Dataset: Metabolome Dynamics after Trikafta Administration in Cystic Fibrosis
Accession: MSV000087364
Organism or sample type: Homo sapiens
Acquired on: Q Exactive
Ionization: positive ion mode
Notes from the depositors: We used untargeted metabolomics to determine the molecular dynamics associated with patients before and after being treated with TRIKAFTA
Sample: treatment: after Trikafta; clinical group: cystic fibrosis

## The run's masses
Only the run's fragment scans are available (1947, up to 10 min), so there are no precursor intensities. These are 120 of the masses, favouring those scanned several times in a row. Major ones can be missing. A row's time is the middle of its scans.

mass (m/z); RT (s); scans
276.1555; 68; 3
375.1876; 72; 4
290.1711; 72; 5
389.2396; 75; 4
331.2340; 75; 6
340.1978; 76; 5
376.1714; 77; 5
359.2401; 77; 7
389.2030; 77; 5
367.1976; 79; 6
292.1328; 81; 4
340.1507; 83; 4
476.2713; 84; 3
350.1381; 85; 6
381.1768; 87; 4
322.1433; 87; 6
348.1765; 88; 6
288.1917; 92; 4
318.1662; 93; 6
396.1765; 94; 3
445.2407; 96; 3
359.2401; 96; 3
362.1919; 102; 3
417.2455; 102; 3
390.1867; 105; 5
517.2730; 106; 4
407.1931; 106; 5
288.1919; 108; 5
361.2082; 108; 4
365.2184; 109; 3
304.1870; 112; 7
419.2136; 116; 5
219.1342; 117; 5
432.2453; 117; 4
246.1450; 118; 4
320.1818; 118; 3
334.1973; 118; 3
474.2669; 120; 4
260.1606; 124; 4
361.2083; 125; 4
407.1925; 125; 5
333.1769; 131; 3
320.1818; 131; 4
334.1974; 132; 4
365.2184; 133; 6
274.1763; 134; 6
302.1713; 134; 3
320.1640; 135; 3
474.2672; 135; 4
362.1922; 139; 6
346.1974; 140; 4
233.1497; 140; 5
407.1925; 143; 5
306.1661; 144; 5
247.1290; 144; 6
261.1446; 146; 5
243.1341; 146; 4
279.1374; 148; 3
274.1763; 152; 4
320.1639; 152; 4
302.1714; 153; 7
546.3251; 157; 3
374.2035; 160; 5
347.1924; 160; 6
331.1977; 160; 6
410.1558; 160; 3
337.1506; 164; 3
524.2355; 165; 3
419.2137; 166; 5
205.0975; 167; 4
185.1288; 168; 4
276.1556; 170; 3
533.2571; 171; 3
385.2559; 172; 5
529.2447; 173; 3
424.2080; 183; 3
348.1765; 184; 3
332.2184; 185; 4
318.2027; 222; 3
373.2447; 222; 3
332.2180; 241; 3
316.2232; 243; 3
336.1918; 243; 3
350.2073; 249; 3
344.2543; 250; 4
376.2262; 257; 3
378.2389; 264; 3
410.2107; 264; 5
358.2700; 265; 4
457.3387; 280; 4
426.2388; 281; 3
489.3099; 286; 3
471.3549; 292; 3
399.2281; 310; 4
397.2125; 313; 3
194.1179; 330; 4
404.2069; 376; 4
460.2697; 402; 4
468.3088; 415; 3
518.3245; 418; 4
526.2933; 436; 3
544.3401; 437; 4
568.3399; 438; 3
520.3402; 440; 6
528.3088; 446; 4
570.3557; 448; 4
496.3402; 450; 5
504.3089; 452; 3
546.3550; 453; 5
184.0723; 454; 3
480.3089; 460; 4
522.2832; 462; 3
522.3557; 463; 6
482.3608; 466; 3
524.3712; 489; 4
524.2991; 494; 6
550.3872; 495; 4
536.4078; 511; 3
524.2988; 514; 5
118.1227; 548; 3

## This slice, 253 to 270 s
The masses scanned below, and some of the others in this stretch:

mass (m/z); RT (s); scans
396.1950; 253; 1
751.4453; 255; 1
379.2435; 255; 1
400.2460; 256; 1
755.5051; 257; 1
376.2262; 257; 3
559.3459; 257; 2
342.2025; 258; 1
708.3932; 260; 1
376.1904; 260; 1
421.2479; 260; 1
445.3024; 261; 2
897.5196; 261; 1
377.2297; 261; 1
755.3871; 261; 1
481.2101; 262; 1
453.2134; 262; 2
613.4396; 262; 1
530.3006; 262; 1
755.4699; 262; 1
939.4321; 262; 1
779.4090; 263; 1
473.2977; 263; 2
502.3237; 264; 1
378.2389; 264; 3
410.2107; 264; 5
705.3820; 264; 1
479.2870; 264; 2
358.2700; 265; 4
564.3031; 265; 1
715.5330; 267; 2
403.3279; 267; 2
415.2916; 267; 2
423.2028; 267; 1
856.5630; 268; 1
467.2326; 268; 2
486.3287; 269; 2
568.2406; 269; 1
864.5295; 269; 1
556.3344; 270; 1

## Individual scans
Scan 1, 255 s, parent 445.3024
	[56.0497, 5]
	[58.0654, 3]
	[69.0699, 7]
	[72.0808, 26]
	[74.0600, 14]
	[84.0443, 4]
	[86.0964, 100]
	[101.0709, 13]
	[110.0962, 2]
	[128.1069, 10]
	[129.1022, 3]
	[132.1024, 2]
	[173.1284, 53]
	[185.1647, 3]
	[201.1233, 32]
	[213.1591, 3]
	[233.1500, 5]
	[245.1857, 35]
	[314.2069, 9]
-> Ion C21H41N4O6+, likely [M+H]+ of C21H40N4O6; structure open. Estimated probability 0.96.
Peak assignments: 56.0497: C3H6N+; 69.0699: C5H9+; 72.0808: C4H10N+; 74.0600: C3H8NO+; 86.0964: C5H12N+; 101.0709: C4H9N2O+; 128.1069: C7H14NO+; 173.1284: C8H17N2O2+; 201.1233: C9H17N2O3+; 233.1500: C10H21N2O4+; 245.1857: C12H25N2O3+; 314.2069: C15H28N3O4+

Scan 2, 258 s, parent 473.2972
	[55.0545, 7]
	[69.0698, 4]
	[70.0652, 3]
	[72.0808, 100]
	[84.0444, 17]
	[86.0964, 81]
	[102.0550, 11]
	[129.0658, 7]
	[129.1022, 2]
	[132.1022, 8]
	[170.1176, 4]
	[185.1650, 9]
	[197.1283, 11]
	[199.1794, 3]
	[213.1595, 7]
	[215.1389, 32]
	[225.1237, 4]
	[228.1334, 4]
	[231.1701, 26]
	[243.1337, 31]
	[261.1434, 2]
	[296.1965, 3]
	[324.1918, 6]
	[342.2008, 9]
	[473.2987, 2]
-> Ion C22H41N4O7+, likely [M+H]+ of C22H40N4O7; structure open. Estimated probability 0.98.
Peak assignments: 55.0545: C4H7+; 69.0698: C5H9+; 72.0808: C4H10N+; 84.0444: C4H6NO+; 86.0964: C5H12N+; 102.0550: C4H8NO2+; 129.0658: C5H9N2O2+; 132.1022: C6H14NO2+; 170.1176: C9H16NO2+; 185.1650: C10H21N2O+; 197.1283: C10H17N2O2+; 213.1595: C11H21N2O2+; 215.1389: C10H19N2O3+; 231.1701: C11H23N2O3+; 243.1337: C11H19N2O4+; 324.1918: C16H26N3O4+; 473.2987: precursor

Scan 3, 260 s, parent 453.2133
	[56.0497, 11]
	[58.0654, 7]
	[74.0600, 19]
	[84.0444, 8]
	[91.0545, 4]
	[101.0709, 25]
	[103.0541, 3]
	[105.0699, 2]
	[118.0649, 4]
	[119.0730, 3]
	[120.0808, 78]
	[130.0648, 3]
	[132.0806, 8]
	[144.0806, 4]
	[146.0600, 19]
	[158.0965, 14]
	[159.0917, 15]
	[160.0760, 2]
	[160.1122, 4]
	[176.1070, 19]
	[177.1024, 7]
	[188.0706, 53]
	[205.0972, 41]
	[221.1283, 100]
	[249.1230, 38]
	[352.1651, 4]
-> Likely CC(O)C(N)C(=O)NC(Cc1ccccc1)C(=O)NC(Cc1c[nH]c2ccccc12)C(=O)O or a close isomer (C24H28N4O5, [M+H]+). Estimated probability 0.73.
Peak assignments: 56.0497: C3H6N+; 58.0654: C3H8N+; 74.0600: C3H8NO+; 84.0444: C4H6NO+; 91.0545: C7H7+; 101.0709: C4H9N2O+; 118.0649: C8H8N+; 120.0808: C8H10N+; 132.0806: C9H10N+; 144.0806: C10H10N+; 146.0600: C9H8NO+; 158.0965: C11H12N+; 159.0917: C10H11N2+; 176.1070: C11H14NO+; 177.1024: C10H13N2O+; 188.0706: C11H10NO2+; 205.0972: C11H13N2O2+; 221.1283: C12H17N2O2+; 249.1230: C13H17N2O3+

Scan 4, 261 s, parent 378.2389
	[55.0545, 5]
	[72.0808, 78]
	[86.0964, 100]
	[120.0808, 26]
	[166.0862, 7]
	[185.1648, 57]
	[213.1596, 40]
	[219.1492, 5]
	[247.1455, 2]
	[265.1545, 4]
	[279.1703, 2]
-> The ion is C20H32N3O4+. Estimated probability 1.00.
Peak assignments: 55.0545: C4H7+; 72.0808: C4H10N+; 86.0964: C5H12N+; 120.0808: C8H10N+; 166.0862: C9H12NO2+; 185.1648: C10H21N2O+; 213.1596: C11H21N2O2+; 219.1492: C13H19N2O+; 265.1545: C14H21N2O3+

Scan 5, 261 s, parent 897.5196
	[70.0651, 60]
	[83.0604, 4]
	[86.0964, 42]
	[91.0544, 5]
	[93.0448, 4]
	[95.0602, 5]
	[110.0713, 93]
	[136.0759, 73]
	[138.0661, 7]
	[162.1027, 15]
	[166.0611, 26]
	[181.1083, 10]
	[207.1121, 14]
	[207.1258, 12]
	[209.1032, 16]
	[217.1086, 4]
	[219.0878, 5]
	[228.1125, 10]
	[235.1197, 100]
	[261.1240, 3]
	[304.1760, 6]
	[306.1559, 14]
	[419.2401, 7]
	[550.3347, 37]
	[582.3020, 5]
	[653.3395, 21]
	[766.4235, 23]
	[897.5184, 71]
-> By mass alone: 162.1027 C9H12N3+, 138.0661 C6H8N3O+, 136.0759 C8H10NO+, 110.0713 C5H8N3+, 86.0964 C5H12N+, 70.0651 C4H8N+. Possible markers: 136.0759 (tyrosine immonium), 110.0713 (histidine immonium), 86.0964 (leucine or isoleucine immonium).

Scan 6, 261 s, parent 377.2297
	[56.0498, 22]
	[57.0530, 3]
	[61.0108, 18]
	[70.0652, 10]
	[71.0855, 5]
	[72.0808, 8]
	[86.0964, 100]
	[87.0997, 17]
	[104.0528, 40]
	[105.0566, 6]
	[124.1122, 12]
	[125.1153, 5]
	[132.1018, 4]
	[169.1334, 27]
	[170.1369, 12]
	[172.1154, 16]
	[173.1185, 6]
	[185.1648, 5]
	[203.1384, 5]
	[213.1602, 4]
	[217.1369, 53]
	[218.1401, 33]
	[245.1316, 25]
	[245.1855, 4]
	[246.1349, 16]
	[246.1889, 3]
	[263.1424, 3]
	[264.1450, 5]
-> By mass alone: 169.1334 C9H17N2O+, 124.1122 C8H14N+, 86.0964 C5H12N+, 72.0808 C4H10N+, 70.0652 C4H8N+, 56.0498 C3H6N+. Possible markers: 86.0964 (leucine or isoleucine immonium).

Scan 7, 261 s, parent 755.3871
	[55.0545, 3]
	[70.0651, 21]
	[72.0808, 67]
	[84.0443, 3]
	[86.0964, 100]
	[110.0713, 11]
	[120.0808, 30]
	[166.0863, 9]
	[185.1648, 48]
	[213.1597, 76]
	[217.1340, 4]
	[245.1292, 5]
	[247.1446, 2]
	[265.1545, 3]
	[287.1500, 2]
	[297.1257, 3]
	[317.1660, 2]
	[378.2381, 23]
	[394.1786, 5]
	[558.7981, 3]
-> By mass alone: 166.0863 C9H12NO2+, 120.0808 C8H10N+, 110.0713 C5H8N3+, 86.0964 C5H12N+, 72.0808 C4H10N+, 70.0651 C4H8N+. Possible markers: 120.0808 (phenylalanine immonium), 86.0964 (leucine or isoleucine immonium), 70.0651 (proline immonium).

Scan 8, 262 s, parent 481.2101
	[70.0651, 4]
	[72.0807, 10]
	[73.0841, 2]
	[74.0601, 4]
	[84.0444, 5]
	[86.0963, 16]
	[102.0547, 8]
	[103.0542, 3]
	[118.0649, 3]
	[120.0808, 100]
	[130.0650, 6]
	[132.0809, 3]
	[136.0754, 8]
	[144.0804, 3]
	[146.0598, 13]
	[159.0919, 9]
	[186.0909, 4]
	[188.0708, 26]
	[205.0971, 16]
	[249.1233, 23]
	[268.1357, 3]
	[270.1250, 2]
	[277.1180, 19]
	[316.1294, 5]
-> Tentatively NC(Cc1ccccc1)C(=O)NC(CCC(=O)O)C(=O)NC(Cc1c[nH]c2ccccc12)C(=O)O or a related isomer (C25H28N4O6, [M+H]+). Estimated probability 0.53.
Candidates for C25H28N4O6 [M+H]+, with the chance of each: NC(Cc1ccccc1)C(=O)NC(CCC(=O)O)C(=O)NC(Cc1c[nH]c2ccccc12)C(=O)O: 0.40; NC(CCC(=O)O)C(=O)NC(Cc1ccccc1)C(=O)NC(Cc1c[nH]c2ccccc12)C(=O)O: 0.06; other: 0.54
Peak assignments: 72.0807: C4H10N+; 74.0601: C3H8NO+; 84.0444: C4H6NO+; 86.0963: C5H12N+; 102.0547: C4H8NO2+; 120.0808: C8H10N+; 130.0650: C9H8N+; 136.0754: C8H10NO+; 146.0598: C9H8NO+; 159.0919: C10H11N2+; 188.0708: C11H10NO2+; 205.0971: C11H13N2O2+; 249.1233: C13H17N2O3+; 277.1180: C14H17N2O4+; 316.1294: C16H18N3O4+

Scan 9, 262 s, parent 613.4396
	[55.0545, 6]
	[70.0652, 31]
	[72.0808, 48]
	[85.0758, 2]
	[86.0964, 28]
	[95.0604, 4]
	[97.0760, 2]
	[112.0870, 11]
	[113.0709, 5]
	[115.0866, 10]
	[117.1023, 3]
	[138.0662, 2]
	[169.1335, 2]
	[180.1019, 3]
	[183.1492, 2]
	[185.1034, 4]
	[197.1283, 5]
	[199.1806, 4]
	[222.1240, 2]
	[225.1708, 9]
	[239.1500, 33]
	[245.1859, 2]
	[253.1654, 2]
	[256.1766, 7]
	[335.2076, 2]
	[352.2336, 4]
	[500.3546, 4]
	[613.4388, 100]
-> By mass alone: 169.1335 C9H17N2O+, 117.1023 C5H13N2O+, 115.0866 C5H11N2O+, 113.0709 C5H9N2O+, 112.0870 C5H10N3+, 95.0604 C5H7N2+, 86.0964 C5H12N+, 72.0808 C4H10N+, 70.0652 C4H8N+, 55.0545 C4H7+. Possible markers: 86.0964 (leucine or isoleucine immonium), 70.0652 (proline immonium).

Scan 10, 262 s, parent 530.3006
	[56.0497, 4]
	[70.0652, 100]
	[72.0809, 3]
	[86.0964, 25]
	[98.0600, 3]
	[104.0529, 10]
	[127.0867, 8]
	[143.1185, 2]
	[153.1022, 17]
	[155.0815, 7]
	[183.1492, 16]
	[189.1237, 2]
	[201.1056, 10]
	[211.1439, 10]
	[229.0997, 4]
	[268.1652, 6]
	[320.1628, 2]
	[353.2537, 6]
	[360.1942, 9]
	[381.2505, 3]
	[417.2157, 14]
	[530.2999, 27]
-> Ion C24H44N5O6S+, likely [M+H]+ of C24H43N5O6S; structure open. Estimated probability 0.98.
Peak assignments: 56.0497: C3H6N+; 70.0652: C4H8N+; 86.0964: C5H12N+; 104.0529: C4H10NS+; 127.0867: C6H11N2O+; 153.1022: C8H13N2O+; 155.0815: C7H11N2O2+; 183.1492: C10H19N2O+; 201.1056: C9H17N2OS+; 211.1439: C11H19N2O2+; 229.0997: C10H17N2O2S+; 268.1652: C13H22N3O3+; 353.2537: C18H33N4O3+; 360.1942: C16H30N3O4S+; 417.2157: C18H33N4O5S+; 530.2999: precursor

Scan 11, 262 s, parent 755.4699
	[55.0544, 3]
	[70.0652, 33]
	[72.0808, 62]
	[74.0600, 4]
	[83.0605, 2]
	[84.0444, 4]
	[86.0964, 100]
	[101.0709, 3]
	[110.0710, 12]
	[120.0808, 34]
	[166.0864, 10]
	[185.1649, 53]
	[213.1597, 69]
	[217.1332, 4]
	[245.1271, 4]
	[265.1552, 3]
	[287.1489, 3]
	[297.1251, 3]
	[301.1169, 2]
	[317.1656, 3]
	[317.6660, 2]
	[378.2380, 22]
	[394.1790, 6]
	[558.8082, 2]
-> Best ion formula, uncertain: C40H63N6O8+. Estimated probability 0.70.
Peak assignments: 70.0652: C4H8N+; 72.0808: C4H10N+; 84.0444: C4H6NO+; 86.0964: C5H12N+; 110.0710: C5H8N3+; 120.0808: C8H10N+; 166.0864: C9H12NO2+; 185.1649: C10H21N2O+; 213.1597: C11H21N2O2+; 378.2380: C20H32N3O4+

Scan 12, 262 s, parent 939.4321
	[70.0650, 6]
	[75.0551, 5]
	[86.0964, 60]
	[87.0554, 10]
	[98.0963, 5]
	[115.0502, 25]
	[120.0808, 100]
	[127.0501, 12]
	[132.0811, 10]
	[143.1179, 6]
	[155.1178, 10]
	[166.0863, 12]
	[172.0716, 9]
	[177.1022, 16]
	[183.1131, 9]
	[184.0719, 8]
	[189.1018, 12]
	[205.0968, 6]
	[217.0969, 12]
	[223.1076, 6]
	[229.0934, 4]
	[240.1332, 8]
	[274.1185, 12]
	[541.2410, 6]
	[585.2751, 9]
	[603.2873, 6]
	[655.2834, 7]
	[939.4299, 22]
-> By mass alone: 172.0716 C6H10N3O3+, 166.0863 C9H12NO2+, 155.1178 C8H15N2O+, 143.1179 C7H15N2O+, 132.0811 C9H10N+, 127.0501 C5H7N2O2+, 120.0808 C8H10N+, 115.0502 C4H7N2O2+, 98.0963 C6H12N+, 87.0554 C3H7N2O+, 86.0964 C5H12N+, 70.0650 C4H8N+. Possible markers: 120.0808 (phenylalanine immonium).

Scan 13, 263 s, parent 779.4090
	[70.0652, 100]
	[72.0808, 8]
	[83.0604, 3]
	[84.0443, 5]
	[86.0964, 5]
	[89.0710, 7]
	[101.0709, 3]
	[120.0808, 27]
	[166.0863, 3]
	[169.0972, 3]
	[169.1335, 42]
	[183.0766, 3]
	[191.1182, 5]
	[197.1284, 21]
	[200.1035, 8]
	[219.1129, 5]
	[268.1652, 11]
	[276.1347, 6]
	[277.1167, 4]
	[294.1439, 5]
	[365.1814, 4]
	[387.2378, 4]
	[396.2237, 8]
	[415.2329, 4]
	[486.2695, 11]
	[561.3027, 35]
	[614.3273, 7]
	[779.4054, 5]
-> Best ion formula, uncertain: C37H56N8NaO9+. This ion alone may not settle the call. Estimated probability 0.53.
Peak assignments: 70.0652: C4H8N+; 72.0808: C4H10N+; 84.0443: C4H6NO+; 86.0964: C5H12N+; 89.0710: C3H9N2O+; 120.0808: C8H10N+; 169.1335: C9H17N2O+; 191.1182: C11H15N2O+; 197.1284: C10H17N2O2+; 200.1035: C8H14N3O3+; 219.1129: C12H15N2O2+; 268.1652: C13H22N3O3+; 276.1347: C14H18N3O3+; 294.1439: C13H17N7Na+; 614.3273: C28H45N7NaO7+; 779.4054: precursor

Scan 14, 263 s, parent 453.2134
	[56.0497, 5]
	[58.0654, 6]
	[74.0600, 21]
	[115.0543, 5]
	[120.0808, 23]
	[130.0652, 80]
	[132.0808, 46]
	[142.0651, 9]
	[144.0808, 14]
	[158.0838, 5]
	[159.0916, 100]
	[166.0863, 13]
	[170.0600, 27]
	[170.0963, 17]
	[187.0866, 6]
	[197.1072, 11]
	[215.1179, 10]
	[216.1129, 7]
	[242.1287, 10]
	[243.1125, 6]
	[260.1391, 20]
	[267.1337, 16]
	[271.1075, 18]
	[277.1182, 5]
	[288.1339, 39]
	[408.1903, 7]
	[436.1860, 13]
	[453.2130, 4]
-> Likely CC(O)C(NC(=O)C(N)Cc1c[nH]c2ccccc12)C(=O)NC(Cc1ccccc1)C(=O)O or a close isomer (C24H28N4O5, [M+H]+). Estimated probability 0.74. Likely class: Polypeptides.
Peak assignments: 56.0497: C3H6N+; 58.0654: C3H8N+; 74.0600: C3H8NO+; 115.0543: C9H7+; 120.0808: C8H10N+; 130.0652: C9H8N+; 132.0808: C9H10N+; 142.0651: C10H8N+; 144.0808: C10H10N+; 159.0916: C10H11N2+; 166.0863: C9H12NO2+; 170.0600: C11H8NO+; 170.0963: C12H12N+; 187.0866: C11H11N2O+; 197.1072: C13H13N2+; 215.1179: C13H15N2O+; 216.1129: C12H14N3O+; 242.1287: C14H16N3O+; 243.1125: C14H15N2O2+; 260.1391: C14H18N3O2+; 267.1337: C13H19N2O4+; 271.1075: C15H15N2O3+; 277.1182: C14H17N2O4+; 288.1339: C15H18N3O3+; 436.1860: C24H26N3O5+ (loss of NH3); 453.2130: precursor

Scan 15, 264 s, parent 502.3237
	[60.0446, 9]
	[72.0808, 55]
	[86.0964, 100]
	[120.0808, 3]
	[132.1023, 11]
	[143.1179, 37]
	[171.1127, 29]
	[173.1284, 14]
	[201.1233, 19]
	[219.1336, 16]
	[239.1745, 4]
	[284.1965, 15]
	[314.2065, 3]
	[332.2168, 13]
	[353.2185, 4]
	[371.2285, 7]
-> Ion C23H44N5O7+, likely [M+H]+ of C23H43N5O7; structure open. Estimated probability 0.98.
Peak assignments: 60.0446: C2H6NO+; 72.0808: C4H10N+; 86.0964: C5H12N+; 132.1023: C6H14NO2+; 143.1179: C7H15N2O+; 171.1127: C8H15N2O2+; 173.1284: C8H17N2O2+; 201.1233: C9H17N2O3+; 219.1336: C9H19N2O4+; 284.1965: C14H26N3O3+; 353.2185: C17H29N4O4+; 371.2285: C17H31N4O5+

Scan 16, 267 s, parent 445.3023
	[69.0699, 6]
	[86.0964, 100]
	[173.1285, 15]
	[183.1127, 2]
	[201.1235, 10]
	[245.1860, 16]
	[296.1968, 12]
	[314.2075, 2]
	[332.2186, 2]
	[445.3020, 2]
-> Ion C21H41N4O6+, likely [M+H]+ of C21H40N4O6; structure open. Estimated probability 0.96.
Peak assignments: 69.0699: C5H9+; 86.0964: C5H12N+; 173.1285: C8H17N2O2+; 201.1235: C9H17N2O3+; 245.1860: C12H25N2O3+; 296.1968: C15H26N3O3+; 445.3020: precursor

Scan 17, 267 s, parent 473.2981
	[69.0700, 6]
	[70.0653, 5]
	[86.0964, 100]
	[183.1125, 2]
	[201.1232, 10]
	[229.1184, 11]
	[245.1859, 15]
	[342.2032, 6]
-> Ion C22H41N4O7+, likely [M+H]+ of C22H40N4O7; structure open. Estimated probability 0.98. Likely class: Polypeptides.
Peak assignments: 69.0700: C5H9+; 70.0653: C4H8N+; 86.0964: C5H12N+; 201.1232: C9H17N2O3+; 229.1184: C10H17N2O4+; 245.1859: C12H25N2O3+; 342.2032: C16H28N3O5+

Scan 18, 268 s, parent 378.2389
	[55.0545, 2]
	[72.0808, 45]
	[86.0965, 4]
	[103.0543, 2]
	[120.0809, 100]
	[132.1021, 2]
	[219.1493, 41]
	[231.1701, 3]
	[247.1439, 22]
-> The ion is C20H32N3O4+. Estimated probability 1.00.
Peak assignments: 72.0808: C4H10N+; 86.0965: C5H12N+; 120.0809: C8H10N+; 219.1493: C13H19N2O+; 247.1439: C14H19N2O2+

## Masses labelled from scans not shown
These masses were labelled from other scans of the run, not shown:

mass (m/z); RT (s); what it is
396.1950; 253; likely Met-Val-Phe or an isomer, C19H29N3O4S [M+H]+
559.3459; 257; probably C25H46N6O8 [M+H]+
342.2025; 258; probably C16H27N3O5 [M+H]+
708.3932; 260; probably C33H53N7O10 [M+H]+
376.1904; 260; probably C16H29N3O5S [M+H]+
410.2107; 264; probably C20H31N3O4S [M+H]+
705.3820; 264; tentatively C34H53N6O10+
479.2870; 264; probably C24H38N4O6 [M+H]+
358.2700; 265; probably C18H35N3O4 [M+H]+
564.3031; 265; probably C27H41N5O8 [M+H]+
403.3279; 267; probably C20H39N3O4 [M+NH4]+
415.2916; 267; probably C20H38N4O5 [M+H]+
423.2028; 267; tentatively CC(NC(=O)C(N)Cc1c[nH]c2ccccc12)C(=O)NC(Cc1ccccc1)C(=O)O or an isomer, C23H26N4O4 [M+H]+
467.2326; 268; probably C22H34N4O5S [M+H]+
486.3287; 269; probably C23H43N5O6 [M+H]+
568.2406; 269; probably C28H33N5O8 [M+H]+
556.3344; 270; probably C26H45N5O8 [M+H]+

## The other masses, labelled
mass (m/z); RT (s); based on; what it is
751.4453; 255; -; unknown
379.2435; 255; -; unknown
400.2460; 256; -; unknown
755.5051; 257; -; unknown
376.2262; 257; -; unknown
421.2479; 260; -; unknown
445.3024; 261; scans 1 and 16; probably C21H40N4O6 [M+H]+
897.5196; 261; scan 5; unknown
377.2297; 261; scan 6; unknown
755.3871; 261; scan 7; unknown
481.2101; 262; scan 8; tentatively NC(Cc1ccccc1)C(=O)NC(CCC(=O)O)C(=O)NC(Cc1c[nH]c2ccccc12)C(=O)O or an isomer, C25H28N4O6 [M+H]+
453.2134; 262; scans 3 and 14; likely CC(O)C(N)C(=O)NC(Cc1ccccc1)C(=O)NC(Cc1c[nH]c2ccccc12)C(=O)O or an isomer, C24H28N4O5 [M+H]+
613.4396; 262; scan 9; unknown
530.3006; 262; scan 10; probably C24H43N5O6S [M+H]+
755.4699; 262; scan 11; tentatively C40H63N6O8+
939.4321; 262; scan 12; unknown
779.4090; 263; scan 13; tentatively C37H56N8NaO9+
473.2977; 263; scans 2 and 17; probably C22H40N4O7 [M+H]+
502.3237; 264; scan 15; probably C23H43N5O7 [M+H]+
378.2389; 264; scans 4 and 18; C20H32N3O4+
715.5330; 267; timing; probably [2M+H]+ of the molecule that gives 358.2700 (C18H35N3O4)
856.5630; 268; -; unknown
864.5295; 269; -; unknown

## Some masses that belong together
- At 265 s, 2 masses probably come from one molecule, C18H35N3O4: 358.2700 [M+H]+ and 715.5330 [2M+H]+.